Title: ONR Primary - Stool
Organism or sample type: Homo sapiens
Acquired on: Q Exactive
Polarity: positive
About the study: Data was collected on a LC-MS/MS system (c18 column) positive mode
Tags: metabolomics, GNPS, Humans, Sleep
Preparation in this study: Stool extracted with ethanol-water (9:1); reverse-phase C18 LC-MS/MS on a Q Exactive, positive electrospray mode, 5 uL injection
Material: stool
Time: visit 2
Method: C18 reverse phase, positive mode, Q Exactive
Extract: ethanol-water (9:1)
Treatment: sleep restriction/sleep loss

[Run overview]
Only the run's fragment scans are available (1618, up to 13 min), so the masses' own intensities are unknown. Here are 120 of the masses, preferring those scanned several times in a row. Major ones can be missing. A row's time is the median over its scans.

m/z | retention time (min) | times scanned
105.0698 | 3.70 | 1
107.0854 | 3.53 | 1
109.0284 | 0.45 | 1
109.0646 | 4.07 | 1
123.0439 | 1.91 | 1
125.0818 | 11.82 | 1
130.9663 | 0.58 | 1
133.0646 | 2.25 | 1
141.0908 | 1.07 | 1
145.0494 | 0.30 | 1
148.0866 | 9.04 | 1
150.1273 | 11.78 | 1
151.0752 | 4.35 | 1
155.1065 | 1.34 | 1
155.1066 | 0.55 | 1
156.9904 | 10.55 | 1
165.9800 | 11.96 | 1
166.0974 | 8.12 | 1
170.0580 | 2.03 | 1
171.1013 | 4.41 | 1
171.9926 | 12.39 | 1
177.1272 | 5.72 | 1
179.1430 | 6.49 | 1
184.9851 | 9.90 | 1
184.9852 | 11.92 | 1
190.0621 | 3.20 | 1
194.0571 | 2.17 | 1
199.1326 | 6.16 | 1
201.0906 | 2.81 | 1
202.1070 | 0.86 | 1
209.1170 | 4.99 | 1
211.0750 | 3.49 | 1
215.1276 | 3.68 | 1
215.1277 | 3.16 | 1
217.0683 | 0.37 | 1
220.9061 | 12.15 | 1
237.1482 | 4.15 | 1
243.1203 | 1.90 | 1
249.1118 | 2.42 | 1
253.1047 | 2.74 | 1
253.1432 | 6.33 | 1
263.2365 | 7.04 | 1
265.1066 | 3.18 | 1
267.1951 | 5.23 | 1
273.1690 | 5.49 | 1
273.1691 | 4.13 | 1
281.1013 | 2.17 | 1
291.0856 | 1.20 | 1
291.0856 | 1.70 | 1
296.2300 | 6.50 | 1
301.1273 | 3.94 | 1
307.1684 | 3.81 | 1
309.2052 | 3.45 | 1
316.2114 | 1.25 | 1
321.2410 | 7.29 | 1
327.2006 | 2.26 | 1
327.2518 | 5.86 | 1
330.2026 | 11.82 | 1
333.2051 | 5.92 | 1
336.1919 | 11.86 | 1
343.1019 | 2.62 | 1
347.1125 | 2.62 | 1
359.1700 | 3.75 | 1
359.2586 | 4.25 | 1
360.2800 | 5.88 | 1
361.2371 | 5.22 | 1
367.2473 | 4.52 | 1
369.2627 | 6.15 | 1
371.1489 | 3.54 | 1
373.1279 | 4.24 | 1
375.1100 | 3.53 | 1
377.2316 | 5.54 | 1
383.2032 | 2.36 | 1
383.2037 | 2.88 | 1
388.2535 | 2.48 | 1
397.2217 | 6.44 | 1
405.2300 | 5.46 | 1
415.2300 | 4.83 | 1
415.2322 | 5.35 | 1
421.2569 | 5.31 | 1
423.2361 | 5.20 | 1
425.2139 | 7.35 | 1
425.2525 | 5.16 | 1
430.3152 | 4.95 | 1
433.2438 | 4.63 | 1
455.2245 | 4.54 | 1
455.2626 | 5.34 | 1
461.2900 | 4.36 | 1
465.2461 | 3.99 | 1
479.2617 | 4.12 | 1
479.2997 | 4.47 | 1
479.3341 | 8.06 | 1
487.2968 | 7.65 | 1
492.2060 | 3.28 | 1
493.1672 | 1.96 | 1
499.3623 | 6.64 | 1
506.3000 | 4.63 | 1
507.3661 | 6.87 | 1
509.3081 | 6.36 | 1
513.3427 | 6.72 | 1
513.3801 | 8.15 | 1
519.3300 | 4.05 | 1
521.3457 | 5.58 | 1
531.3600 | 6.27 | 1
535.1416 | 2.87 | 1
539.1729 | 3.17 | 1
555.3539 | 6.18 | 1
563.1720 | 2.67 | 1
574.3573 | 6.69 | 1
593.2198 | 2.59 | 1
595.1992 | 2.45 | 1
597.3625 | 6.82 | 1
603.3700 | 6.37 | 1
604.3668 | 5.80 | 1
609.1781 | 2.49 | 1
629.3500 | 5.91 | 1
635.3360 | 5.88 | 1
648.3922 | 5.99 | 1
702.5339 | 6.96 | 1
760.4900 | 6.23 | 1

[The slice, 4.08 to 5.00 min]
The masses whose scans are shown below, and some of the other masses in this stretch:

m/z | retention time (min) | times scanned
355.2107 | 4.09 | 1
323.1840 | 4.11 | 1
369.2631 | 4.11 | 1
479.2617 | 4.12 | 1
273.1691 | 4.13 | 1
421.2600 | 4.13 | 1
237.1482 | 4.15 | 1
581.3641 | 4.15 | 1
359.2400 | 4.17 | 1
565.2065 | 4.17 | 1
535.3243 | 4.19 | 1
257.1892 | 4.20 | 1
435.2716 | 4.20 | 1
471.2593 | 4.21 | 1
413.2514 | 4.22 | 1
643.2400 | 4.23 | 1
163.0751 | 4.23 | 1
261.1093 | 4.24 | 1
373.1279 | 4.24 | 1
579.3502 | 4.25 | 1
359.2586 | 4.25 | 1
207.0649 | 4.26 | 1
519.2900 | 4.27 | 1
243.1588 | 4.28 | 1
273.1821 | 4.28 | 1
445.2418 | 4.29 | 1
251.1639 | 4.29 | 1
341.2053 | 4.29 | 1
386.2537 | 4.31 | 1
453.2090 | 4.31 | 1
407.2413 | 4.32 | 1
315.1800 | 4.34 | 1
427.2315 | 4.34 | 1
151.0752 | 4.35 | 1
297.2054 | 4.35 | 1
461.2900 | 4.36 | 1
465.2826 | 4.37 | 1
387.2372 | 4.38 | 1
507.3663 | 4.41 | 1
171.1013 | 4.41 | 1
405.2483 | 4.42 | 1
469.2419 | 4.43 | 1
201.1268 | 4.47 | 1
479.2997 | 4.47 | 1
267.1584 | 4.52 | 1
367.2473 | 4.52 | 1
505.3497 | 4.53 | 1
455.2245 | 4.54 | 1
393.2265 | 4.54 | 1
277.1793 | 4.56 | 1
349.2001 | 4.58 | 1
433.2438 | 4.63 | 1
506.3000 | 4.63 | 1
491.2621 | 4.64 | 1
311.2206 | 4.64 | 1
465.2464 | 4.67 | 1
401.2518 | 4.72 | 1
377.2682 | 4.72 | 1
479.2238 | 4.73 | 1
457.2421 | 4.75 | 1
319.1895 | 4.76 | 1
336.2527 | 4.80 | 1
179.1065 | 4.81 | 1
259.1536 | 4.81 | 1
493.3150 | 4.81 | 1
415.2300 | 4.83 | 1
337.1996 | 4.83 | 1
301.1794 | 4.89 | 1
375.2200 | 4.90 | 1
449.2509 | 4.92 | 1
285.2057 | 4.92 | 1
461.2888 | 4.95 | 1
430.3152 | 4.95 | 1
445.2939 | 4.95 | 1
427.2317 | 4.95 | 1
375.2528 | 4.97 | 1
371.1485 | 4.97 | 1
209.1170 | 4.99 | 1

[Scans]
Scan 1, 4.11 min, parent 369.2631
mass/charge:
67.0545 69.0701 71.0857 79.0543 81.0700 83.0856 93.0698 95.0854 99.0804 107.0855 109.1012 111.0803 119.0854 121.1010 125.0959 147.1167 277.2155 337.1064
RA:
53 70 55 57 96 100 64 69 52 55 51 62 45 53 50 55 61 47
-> Ion formula C21H37O5+; adduct and structure open.
Fragment ions: 67.0545 = C5H7+; 69.0701 = C5H9+; 71.0857 = C5H11+; 79.0543 = C6H7+; 81.0700 = C6H9+; 83.0856 = C6H11+; 93.0698 = C7H9+; 95.0854 = C7H11+; 99.0804 = C6H11O+; 107.0855 = C8H11+; 109.1012 = C8H13+; 111.0803 = C7H11O+; 119.0854 = C9H11+; 147.1167 = C11H15+; 277.2155 = C18H29O2+

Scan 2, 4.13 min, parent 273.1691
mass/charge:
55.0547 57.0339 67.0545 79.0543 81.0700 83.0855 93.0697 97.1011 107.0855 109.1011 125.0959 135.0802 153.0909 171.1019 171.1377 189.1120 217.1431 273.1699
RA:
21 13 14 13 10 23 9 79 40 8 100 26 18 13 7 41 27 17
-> C14H25O5+; most likely C14H24O5 as [M+H]+. No structure assigned.
Fragment ions: 55.0547 = C4H7+; 57.0339 = C3H5O+; 67.0545 = C5H7+; 79.0543 = C6H7+; 81.0700 = C6H9+; 83.0855 = C6H11+; 93.0697 = C7H9+; 97.1011 = C7H13+; 107.0855 = C8H11+; 109.1011 = C8H13+; 153.0909 = C9H13O2+; 171.1019 = C9H15O3+; 171.1377 = C10H19O2+; 189.1120 = C9H17O4+; 217.1431 = C11H21O4+; 273.1699 = C14H25O5+ precursor

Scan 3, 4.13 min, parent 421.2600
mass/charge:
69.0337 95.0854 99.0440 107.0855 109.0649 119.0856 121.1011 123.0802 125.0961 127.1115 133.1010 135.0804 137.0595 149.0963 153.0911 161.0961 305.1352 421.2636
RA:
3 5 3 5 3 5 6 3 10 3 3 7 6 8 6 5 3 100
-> Tentative formulas, best first: C25H33N4O2+, score 0.55. The first would be C25H32N4O2 as [M+H]+. Under C25H33N4O2+: assigned ions: 161.0961 C11H13O+, 153.0911 C9H13O2+, 149.0963 C10H13O+, 137.0595 C8H9O2+, 127.1115 C8H15O+, 119.0856 C9H11+, 109.0649 C7H9O+, 107.0855 C8H11+, 99.0440 C5H7O2+, 95.0854 C7H11+, 69.0337 C4H5O+. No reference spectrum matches.

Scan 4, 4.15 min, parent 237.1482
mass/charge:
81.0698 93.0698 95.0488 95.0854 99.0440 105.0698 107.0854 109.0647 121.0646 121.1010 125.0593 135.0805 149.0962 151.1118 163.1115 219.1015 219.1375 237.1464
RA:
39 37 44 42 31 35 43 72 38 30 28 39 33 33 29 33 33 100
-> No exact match. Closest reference: Dihydroartemisinin, CC1CCC2C(C)C(O)OC3OC4(C)CCC1C32OO4 ([M+H-2H2O]+ 249.1485), shifted by -12.0000 (-C). Ion formula C14H21O3+. Treat the relationship as a lead only.
Fragment ions: 81.0698 = C6H9+; 93.0698 = C7H9+; 95.0488 = C6H7O+; 95.0854 = C7H11+; 105.0698 = C8H9+; 107.0854 = C8H11+; 109.0647 = C7H9O+; 121.0646 = C8H9O+; 125.0593 = C7H9O2+; 149.0962 = C10H13O+; 151.1118 = C10H15O+; 163.1115 = C11H15O+; 219.1375 = C14H19O2+; 237.1464 = C14H21O3+ precursor

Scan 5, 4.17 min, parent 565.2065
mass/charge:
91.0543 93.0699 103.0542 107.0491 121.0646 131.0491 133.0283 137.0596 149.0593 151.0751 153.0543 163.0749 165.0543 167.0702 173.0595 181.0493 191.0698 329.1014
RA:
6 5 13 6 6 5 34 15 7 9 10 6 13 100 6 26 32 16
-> Ion formula C31H33O10+; adduct and structure open.
Fragment ions: 91.0543 = C7H7+; 93.0699 = C7H9+; 103.0542 = C8H7+; 107.0491 = C7H7O+; 121.0646 = C8H9O+; 131.0491 = C9H7O+; 133.0283 = C8H5O2+; 137.0596 = C8H9O2+; 149.0593 = C9H9O2+; 151.0751 = C9H11O2+; 153.0543 = C8H9O3+; 163.0749 = C10H11O2+; 165.0543 = C9H9O3+; 167.0702 = C9H11O3+; 173.0595 = C11H9O2+; 181.0493 = C9H9O4+; 191.0698 = C11H11O3+; 329.1014 = C18H17O6+

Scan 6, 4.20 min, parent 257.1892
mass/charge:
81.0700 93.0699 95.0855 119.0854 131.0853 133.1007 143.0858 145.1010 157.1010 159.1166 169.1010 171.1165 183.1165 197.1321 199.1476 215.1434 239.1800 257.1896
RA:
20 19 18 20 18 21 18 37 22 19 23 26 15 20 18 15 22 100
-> Ion formula C18H25O+; adduct and structure open.
Fragment ions: 81.0700 = C6H9+; 93.0699 = C7H9+; 95.0855 = C7H11+; 119.0854 = C9H11+; 131.0853 = C10H11+; 143.0858 = C11H11+; 145.1010 = C11H13+; 157.1010 = C12H13+; 159.1166 = C12H15+; 169.1010 = C13H13+; 171.1165 = C13H15+; 183.1165 = C14H15+; 197.1321 = C15H17+; 199.1476 = C15H19+; 215.1434 = C15H19O+; 239.1800 = C18H23+; 257.1896 = C18H25O+ precursor

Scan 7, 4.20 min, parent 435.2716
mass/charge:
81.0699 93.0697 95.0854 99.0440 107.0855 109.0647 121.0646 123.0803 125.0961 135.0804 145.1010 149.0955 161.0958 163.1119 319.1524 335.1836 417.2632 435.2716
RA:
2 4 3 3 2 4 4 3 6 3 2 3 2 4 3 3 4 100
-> Ion formula C25H39O6+; adduct and structure open.
Fragment ions: 81.0699 = C6H9+; 93.0697 = C7H9+; 95.0854 = C7H11+; 99.0440 = C5H7O2+; 107.0855 = C8H11+; 109.0647 = C7H9O+; 121.0646 = C8H9O+; 145.1010 = C11H13+; 149.0955 = C10H13O+; 161.0958 = C11H13O+; 163.1119 = C11H15O+; 417.2632 = C25H37O5+; 435.2716 = C25H39O6+ precursor

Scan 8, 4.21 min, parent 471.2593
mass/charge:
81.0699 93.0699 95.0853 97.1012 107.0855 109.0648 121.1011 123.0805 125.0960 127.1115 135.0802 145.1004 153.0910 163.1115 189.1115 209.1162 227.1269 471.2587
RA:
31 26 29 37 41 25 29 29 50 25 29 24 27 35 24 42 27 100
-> By mass alone: 163.1115 C11H15O+, 153.0910 C9H13O2+, 127.1115 C8H15O+, 109.0648 C7H9O+, 107.0855 C8H11+, 97.1012 C7H13+, 95.0853 C7H11+, 93.0699 C7H9+, 81.0699 C6H9+. Tentative formulas, best first: C25H35N4O5+, score 0.32. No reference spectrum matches.

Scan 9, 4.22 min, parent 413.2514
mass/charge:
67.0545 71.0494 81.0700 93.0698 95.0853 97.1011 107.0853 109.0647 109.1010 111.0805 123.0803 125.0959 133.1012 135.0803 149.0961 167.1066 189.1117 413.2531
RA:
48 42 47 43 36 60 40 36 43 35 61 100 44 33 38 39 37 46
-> Best ion formula, uncertain: C22H37O7+.
Fragment ions: 67.0545 = C5H7+; 71.0494 = C4H7O+; 81.0700 = C6H9+; 93.0698 = C7H9+; 95.0853 = C7H11+; 97.1011 = C7H13+; 107.0853 = C8H11+; 109.0647 = C7H9O+; 109.1010 = C8H13+; 111.0805 = C7H11O+; 149.0961 = C10H13O+; 167.1066 = C10H15O2+; 189.1117 = C9H17O4+; 413.2531 = C22H37O7+ precursor

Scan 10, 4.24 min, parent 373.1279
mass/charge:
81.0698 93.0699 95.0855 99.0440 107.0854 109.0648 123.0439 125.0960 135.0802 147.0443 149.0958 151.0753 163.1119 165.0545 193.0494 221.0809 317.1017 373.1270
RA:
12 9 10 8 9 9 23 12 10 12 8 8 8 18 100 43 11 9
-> Best ion formula, uncertain: C20H21O7+.
Fragment ions: 81.0698 = C6H9+; 93.0699 = C7H9+; 95.0855 = C7H11+; 99.0440 = C5H7O2+; 107.0854 = C8H11+; 109.0648 = C7H9O+; 123.0439 = C7H7O2+; 147.0443 = C9H7O2+; 149.0958 = C10H13O+; 151.0753 = C9H11O2+; 163.1119 = C11H15O+; 165.0545 = C9H9O3+; 193.0494 = C10H9O4+; 221.0809 = C12H13O4+; 317.1017 = C17H17O6+; 373.1270 = C20H21O7+ precursor

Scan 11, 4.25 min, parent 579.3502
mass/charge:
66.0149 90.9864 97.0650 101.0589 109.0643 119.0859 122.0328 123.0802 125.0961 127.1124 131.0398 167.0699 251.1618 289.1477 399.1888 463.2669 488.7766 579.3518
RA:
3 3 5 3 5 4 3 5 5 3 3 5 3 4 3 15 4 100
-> By mass alone: 119.0859 C9H11+, 109.0643 C7H9O+, 97.0650 C6H9O+. No confident formula. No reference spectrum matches.

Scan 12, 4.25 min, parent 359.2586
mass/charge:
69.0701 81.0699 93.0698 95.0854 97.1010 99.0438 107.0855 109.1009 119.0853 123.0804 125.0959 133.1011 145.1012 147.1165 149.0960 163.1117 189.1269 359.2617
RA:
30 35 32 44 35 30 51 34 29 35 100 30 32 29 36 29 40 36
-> Best ion formula, uncertain: C23H35O3+.
Fragment ions: 69.0701 = C5H9+; 81.0699 = C6H9+; 93.0698 = C7H9+; 95.0854 = C7H11+; 97.1010 = C7H13+; 99.0438 = C5H7O2+; 107.0855 = C8H11+; 109.1009 = C8H13+; 119.0853 = C9H11+; 145.1012 = C11H13+; 147.1165 = C11H15+; 149.0960 = C10H13O+; 163.1117 = C11H15O+; 189.1269 = C13H17O+; 359.2617 = C23H35O3+ precursor

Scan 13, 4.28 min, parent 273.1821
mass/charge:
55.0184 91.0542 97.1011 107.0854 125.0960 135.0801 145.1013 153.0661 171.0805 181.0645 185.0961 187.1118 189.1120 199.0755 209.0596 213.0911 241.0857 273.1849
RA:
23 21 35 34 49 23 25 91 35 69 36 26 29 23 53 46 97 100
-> By mass alone: 107.0854 C8H11+, 97.1011 C7H13+, 91.0542 C7H7+. Possible markers: 91.0542 (benzyl or tropylium). No confident formula. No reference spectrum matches.

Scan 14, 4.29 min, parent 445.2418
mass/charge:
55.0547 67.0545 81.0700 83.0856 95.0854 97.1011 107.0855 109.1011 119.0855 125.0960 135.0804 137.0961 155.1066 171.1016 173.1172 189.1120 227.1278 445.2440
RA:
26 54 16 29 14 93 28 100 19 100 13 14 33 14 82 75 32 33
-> C22H37O9+; most likely C22H36O9 as [M+H]+. No structure assigned.
Fragment ions: 55.0547 = C4H7+; 67.0545 = C5H7+; 81.0700 = C6H9+; 83.0856 = C6H11+; 95.0854 = C7H11+; 97.1011 = C7H13+; 107.0855 = C8H11+; 109.1011 = C8H13+; 119.0855 = C9H11+; 137.0961 = C9H13O+; 155.1066 = C9H15O2+; 171.1016 = C9H15O3+; 173.1172 = C9H17O3+; 189.1120 = C9H17O4+; 227.1278 = C12H19O4+; 445.2440 = C22H37O9+ precursor

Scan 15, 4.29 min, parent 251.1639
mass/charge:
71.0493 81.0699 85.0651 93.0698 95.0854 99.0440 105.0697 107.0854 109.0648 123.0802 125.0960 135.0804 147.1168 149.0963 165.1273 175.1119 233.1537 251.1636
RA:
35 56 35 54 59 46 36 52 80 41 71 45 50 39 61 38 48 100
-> Ion formula C15H23O3+; adduct and structure open.
Fragment ions: 71.0493 = C4H7O+; 81.0699 = C6H9+; 85.0651 = C5H9O+; 93.0698 = C7H9+; 95.0854 = C7H11+; 99.0440 = C5H7O2+; 105.0697 = C8H9+; 107.0854 = C8H11+; 109.0648 = C7H9O+; 147.1168 = C11H15+; 149.0963 = C10H13O+; 165.1273 = C11H17O+; 175.1119 = C12H15O+; 233.1537 = C15H21O2+; 251.1636 = C15H23O3+ precursor

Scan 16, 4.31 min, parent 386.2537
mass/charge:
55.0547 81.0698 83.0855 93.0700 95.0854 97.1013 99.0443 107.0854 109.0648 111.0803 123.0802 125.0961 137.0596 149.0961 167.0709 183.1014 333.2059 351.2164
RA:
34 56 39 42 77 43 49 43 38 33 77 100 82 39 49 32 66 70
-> C20H36NO6+; most likely C20H32O6 as [M+NH4]+. No structure assigned.
Fragment ions: 55.0547 = C4H7+; 81.0698 = C6H9+; 83.0855 = C6H11+; 93.0700 = C7H9+; 95.0854 = C7H11+; 97.1013 = C7H13+; 99.0443 = C5H7O2+; 107.0854 = C8H11+; 109.0648 = C7H9O+; 111.0803 = C7H11O+; 137.0596 = C8H9O2+; 149.0961 = C10H13O+; 167.0709 = C9H11O3+; 183.1014 = C10H15O3+; 333.2059 = C20H29O4+; 351.2164 = C20H31O5+

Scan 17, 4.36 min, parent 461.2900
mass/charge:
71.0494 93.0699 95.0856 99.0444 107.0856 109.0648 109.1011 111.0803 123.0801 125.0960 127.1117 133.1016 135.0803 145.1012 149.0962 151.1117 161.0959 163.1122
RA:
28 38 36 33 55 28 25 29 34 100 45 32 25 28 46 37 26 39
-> Ion formula C27H41O6+; adduct and structure open.
Fragment ions: 71.0494 = C4H7O+; 93.0699 = C7H9+; 95.0856 = C7H11+; 99.0444 = C5H7O2+; 107.0856 = C8H11+; 109.0648 = C7H9O+; 109.1011 = C8H13+; 111.0803 = C7H11O+; 127.1117 = C8H15O+; 145.1012 = C11H13+; 149.0962 = C10H13O+; 151.1117 = C10H15O+; 161.0959 = C11H13O+; 163.1122 = C11H15O+

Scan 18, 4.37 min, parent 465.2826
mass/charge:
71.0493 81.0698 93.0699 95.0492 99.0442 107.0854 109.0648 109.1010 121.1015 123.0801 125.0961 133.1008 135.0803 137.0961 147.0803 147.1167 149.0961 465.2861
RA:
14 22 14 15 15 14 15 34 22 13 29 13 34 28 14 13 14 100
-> Best ion formula, uncertain: C26H41O7+. The call may need more than this one scan.
Fragment ions: 71.0493 = C4H7O+; 81.0698 = C6H9+; 93.0699 = C7H9+; 95.0492 = C6H7O+; 99.0442 = C5H7O2+; 107.0854 = C8H11+; 109.0648 = C7H9O+; 109.1010 = C8H13+; 137.0961 = C9H13O+; 147.0803 = C10H11O+; 147.1167 = C11H15+; 149.0961 = C10H13O+; 465.2861 = C26H41O7+ precursor

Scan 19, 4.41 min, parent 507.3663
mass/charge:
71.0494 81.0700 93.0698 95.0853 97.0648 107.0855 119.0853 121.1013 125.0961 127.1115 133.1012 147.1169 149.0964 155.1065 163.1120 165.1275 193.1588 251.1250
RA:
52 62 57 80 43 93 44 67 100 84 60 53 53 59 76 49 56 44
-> Ion formula C30H51O6+; adduct and structure open. Likely class: Prenol lipids.
Fragment ions: 71.0494 = C4H7O+; 81.0700 = C6H9+; 93.0698 = C7H9+; 95.0853 = C7H11+; 97.0648 = C6H9O+; 107.0855 = C8H11+; 119.0853 = C9H11+; 127.1115 = C8H15O+; 147.1169 = C11H15+; 149.0964 = C10H13O+; 155.1065 = C9H15O2+; 163.1120 = C11H15O+; 165.1275 = C11H17O+; 193.1588 = C13H21O+

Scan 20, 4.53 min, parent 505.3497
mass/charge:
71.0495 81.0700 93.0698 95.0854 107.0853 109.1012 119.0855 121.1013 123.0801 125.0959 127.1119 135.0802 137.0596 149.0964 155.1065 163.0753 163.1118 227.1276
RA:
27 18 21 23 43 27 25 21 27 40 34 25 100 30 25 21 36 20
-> Best ion formula, uncertain: C30H49O6+. This ion alone may not settle the call.
Fragment ions: 71.0495 = C4H7O+; 81.0700 = C6H9+; 93.0698 = C7H9+; 95.0854 = C7H11+; 107.0853 = C8H11+; 109.1012 = C8H13+; 119.0855 = C9H11+; 127.1119 = C8H15O+; 137.0596 = C8H9O2+; 149.0964 = C10H13O+; 155.1065 = C9H15O2+; 163.0753 = C10H11O2+; 163.1118 = C11H15O+; 227.1276 = C12H19O4+

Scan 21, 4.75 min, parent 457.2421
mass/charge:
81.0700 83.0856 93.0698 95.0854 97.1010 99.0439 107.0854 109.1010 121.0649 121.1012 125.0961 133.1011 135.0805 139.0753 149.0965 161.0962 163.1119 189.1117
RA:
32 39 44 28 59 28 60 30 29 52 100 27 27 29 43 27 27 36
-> Best ion formula, uncertain: C23H37O9+.
Fragment ions: 81.0700 = C6H9+; 83.0856 = C6H11+; 93.0698 = C7H9+; 95.0854 = C7H11+; 97.1010 = C7H13+; 99.0439 = C5H7O2+; 107.0854 = C8H11+; 109.1010 = C8H13+; 121.0649 = C8H9O+; 139.0753 = C8H11O2+; 149.0965 = C10H13O+; 161.0962 = C11H13O+; 163.1119 = C11H15O+; 189.1117 = C9H17O4+

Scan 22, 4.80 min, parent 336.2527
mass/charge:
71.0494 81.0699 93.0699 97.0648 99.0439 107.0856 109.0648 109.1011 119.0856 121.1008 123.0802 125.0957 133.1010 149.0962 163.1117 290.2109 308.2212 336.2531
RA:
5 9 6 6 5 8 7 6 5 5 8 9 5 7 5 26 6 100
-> Ion formula C20H34NO3+; adduct and structure open.
Fragment ions: 71.0494 = C4H7O+; 81.0699 = C6H9+; 93.0699 = C7H9+; 97.0648 = C6H9O+; 99.0439 = C5H7O2+; 107.0856 = C8H11+; 109.0648 = C7H9O+; 109.1011 = C8H13+; 119.0856 = C9H11+; 149.0962 = C10H13O+; 163.1117 = C11H15O+; 290.2109 = C18H28NO2+; 308.2212 = C18H30NO3+; 336.2531 = C20H34NO3+ precursor

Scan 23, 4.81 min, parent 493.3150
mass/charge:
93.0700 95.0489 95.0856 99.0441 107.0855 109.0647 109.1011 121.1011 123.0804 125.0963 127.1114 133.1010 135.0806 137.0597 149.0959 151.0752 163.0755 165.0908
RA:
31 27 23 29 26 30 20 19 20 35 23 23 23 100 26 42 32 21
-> Best ion formula, uncertain: C28H45O7+.
Fragment ions: 93.0700 = C7H9+; 95.0489 = C6H7O+; 95.0856 = C7H11+; 99.0441 = C5H7O2+; 107.0855 = C8H11+; 109.0647 = C7H9O+; 109.1011 = C8H13+; 127.1114 = C8H15O+; 137.0597 = C8H9O2+; 149.0959 = C10H13O+; 151.0752 = C9H11O2+; 163.0755 = C10H11O2+; 165.0908 = C10H13O2+

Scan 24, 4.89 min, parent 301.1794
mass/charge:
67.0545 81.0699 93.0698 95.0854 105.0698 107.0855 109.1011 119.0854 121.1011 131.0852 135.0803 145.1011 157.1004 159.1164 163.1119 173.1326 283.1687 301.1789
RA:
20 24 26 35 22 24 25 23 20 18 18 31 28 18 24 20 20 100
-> Ion formula C19H25O3+; adduct and structure open.
Fragment ions: 67.0545 = C5H7+; 81.0699 = C6H9+; 93.0698 = C7H9+; 95.0854 = C7H11+; 105.0698 = C8H9+; 107.0855 = C8H11+; 109.1011 = C8H13+; 119.0854 = C9H11+; 131.0852 = C10H11+; 145.1011 = C11H13+; 157.1004 = C12H13+; 159.1164 = C12H15+; 163.1119 = C11H15O+; 173.1326 = C13H17+; 283.1687 = C19H23O2+; 301.1789 = C19H25O3+ precursor

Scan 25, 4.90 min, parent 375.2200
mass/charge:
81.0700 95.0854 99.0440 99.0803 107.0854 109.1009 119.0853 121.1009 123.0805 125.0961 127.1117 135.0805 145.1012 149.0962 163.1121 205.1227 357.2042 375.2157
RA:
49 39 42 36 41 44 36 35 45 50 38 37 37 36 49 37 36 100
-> By mass alone: 163.1121 C11H15O+, 149.0962 C10H13O+, 145.1012 C11H13+, 127.1117 C8H15O+, 119.0853 C9H11+, 109.1009 C8H13+, 107.0854 C8H11+, 99.0803 C6H11O+, 99.0440 C5H7O2+, 95.0854 C7H11+, 81.0700 C6H9+. Tentative formulas, best first: C19H35O5S+, score 0.14. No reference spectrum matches.

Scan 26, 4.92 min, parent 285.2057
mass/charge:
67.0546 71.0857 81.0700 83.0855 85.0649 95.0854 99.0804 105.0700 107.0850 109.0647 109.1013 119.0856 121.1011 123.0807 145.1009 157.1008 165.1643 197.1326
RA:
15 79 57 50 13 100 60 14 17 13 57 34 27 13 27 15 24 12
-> C16H29O4+; most likely C16H28O4 as [M+H]+. No structure assigned.
Fragment ions: 67.0546 = C5H7+; 71.0857 = C5H11+; 81.0700 = C6H9+; 83.0855 = C6H11+; 85.0649 = C5H9O+; 95.0854 = C7H11+; 99.0804 = C6H11O+; 105.0700 = C8H9+; 107.0850 = C8H11+; 109.0647 = C7H9O+; 109.1013 = C8H13+; 119.0856 = C9H11+; 145.1009 = C11H13+; 165.1643 = C12H21+; 197.1326 = C15H17+

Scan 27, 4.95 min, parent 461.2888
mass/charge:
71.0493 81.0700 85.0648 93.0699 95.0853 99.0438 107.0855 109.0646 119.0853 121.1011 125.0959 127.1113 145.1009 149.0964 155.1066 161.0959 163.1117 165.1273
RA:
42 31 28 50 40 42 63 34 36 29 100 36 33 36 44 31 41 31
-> Ion formula C27H41O6+; adduct and structure open.
Fragment ions: 71.0493 = C4H7O+; 81.0700 = C6H9+; 85.0648 = C5H9O+; 93.0699 = C7H9+; 95.0853 = C7H11+; 99.0438 = C5H7O2+; 107.0855 = C8H11+; 109.0646 = C7H9O+; 119.0853 = C9H11+; 127.1113 = C8H15O+; 145.1009 = C11H13+; 149.0964 = C10H13O+; 155.1066 = C9H15O2+; 161.0959 = C11H13O+; 163.1117 = C11H15O+; 165.1273 = C11H17O+

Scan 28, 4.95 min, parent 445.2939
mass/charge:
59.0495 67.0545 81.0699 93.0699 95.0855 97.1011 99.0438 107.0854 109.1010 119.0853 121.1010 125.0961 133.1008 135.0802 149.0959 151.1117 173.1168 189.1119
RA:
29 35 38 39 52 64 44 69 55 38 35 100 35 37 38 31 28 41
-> Ion formula C27H41O5+; adduct and structure open.
Fragment ions: 59.0495 = C3H7O+; 67.0545 = C5H7+; 81.0699 = C6H9+; 93.0699 = C7H9+; 95.0855 = C7H11+; 97.1011 = C7H13+; 99.0438 = C5H7O2+; 107.0854 = C8H11+; 109.1010 = C8H13+; 119.0853 = C9H11+; 149.0959 = C10H13O+; 151.1117 = C10H15O+; 173.1168 = C9H17O3+; 189.1119 = C9H17O4+

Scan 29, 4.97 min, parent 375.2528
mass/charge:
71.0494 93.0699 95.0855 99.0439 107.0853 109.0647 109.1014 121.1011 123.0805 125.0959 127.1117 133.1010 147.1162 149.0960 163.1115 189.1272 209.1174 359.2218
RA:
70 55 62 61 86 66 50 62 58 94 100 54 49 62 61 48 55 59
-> Best ion formula, uncertain: C23H35O4+.
Fragment ions: 71.0494 = C4H7O+; 93.0699 = C7H9+; 95.0855 = C7H11+; 99.0439 = C5H7O2+; 107.0853 = C8H11+; 109.0647 = C7H9O+; 109.1014 = C8H13+; 127.1117 = C8H15O+; 147.1162 = C11H15+; 149.0960 = C10H13O+; 163.1115 = C11H15O+; 189.1272 = C13H17O+; 209.1174 = C12H17O3+; 359.2218 = C22H31O4+

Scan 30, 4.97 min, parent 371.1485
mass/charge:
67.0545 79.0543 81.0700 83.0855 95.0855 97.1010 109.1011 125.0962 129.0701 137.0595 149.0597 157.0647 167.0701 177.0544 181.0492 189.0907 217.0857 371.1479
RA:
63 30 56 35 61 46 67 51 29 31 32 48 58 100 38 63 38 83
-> Best ion formula, uncertain: C21H23O6+.
Fragment ions: 67.0545 = C5H7+; 79.0543 = C6H7+; 81.0700 = C6H9+; 83.0855 = C6H11+; 95.0855 = C7H11+; 97.1010 = C7H13+; 109.1011 = C8H13+; 129.0701 = C10H9+; 137.0595 = C8H9O2+; 149.0597 = C9H9O2+; 157.0647 = C11H9O+; 167.0701 = C9H11O3+; 177.0544 = C10H9O3+; 181.0492 = C9H9O4+; 189.0907 = C12H13O2+; 217.0857 = C13H13O3+; 371.1479 = C21H23O6+ precursor

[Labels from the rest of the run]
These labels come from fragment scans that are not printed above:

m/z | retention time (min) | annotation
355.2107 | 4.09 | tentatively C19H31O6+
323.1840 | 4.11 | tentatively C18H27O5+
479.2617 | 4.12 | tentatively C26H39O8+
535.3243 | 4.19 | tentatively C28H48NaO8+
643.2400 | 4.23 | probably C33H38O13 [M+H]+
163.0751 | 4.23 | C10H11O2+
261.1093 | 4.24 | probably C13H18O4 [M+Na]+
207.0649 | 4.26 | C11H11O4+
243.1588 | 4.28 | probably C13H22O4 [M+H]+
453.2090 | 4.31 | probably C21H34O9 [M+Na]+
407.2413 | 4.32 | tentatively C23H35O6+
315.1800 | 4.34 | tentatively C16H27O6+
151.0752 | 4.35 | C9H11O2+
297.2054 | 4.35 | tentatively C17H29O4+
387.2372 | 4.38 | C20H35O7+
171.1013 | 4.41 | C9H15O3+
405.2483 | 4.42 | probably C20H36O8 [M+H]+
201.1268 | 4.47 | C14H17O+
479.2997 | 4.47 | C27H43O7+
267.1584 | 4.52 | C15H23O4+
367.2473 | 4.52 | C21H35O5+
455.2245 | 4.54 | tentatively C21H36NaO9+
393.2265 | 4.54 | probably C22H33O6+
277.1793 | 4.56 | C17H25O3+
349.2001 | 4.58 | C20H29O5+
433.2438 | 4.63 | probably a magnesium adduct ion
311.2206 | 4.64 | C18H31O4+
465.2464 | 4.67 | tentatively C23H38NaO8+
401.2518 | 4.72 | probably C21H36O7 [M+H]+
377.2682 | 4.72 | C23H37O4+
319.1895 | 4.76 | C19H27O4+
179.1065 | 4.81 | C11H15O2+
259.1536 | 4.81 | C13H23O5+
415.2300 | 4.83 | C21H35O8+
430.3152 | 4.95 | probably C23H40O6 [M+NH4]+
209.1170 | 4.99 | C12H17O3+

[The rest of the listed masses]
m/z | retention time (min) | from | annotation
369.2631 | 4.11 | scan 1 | C21H37O5+
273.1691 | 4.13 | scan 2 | probably C14H24O5 [M+H]+
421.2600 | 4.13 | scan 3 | unknown
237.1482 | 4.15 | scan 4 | C14H21O3+
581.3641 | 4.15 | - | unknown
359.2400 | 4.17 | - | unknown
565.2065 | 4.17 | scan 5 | C31H33O10+
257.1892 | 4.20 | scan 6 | C18H25O+
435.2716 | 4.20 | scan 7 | C25H39O6+
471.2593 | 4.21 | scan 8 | unknown
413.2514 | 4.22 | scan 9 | tentatively C22H37O7+
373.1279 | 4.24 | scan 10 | tentatively C20H21O7+
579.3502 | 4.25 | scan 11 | unknown
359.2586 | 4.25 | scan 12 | tentatively C23H35O3+
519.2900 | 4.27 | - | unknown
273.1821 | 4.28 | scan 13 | unknown
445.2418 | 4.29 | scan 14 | probably C22H36O9 [M+H]+
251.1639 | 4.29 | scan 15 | C15H23O3+
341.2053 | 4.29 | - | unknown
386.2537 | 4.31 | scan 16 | probably C20H32O6 [M+NH4]+
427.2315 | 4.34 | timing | probably [M+H-H2O]+ of the molecule that gives 445.2418 (C22H36O9)
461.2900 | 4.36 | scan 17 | C27H41O6+
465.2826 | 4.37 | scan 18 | tentatively C26H41O7+
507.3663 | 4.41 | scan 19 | C30H51O6+
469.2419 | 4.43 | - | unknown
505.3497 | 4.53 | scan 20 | tentatively C30H49O6+
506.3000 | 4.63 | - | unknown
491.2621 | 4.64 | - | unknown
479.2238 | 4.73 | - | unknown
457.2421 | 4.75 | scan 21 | tentatively C23H37O9+
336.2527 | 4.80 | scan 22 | C20H34NO3+
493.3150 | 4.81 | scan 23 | tentatively C28H45O7+
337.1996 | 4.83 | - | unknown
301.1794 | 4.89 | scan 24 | C19H25O3+
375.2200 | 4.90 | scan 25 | unknown
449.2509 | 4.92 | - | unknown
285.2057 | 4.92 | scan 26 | probably C16H28O4 [M+H]+
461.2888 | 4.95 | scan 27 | C27H41O6+
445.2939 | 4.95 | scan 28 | C27H41O5+
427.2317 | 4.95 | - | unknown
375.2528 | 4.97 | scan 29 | tentatively C23H35O4+
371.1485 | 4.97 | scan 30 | tentatively C21H23O6+

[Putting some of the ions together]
- At 4.29 min, 2 masses probably come from one molecule, C22H36O9: 445.2418 [M+H]+ and 427.2315 [M+H-H2O]+.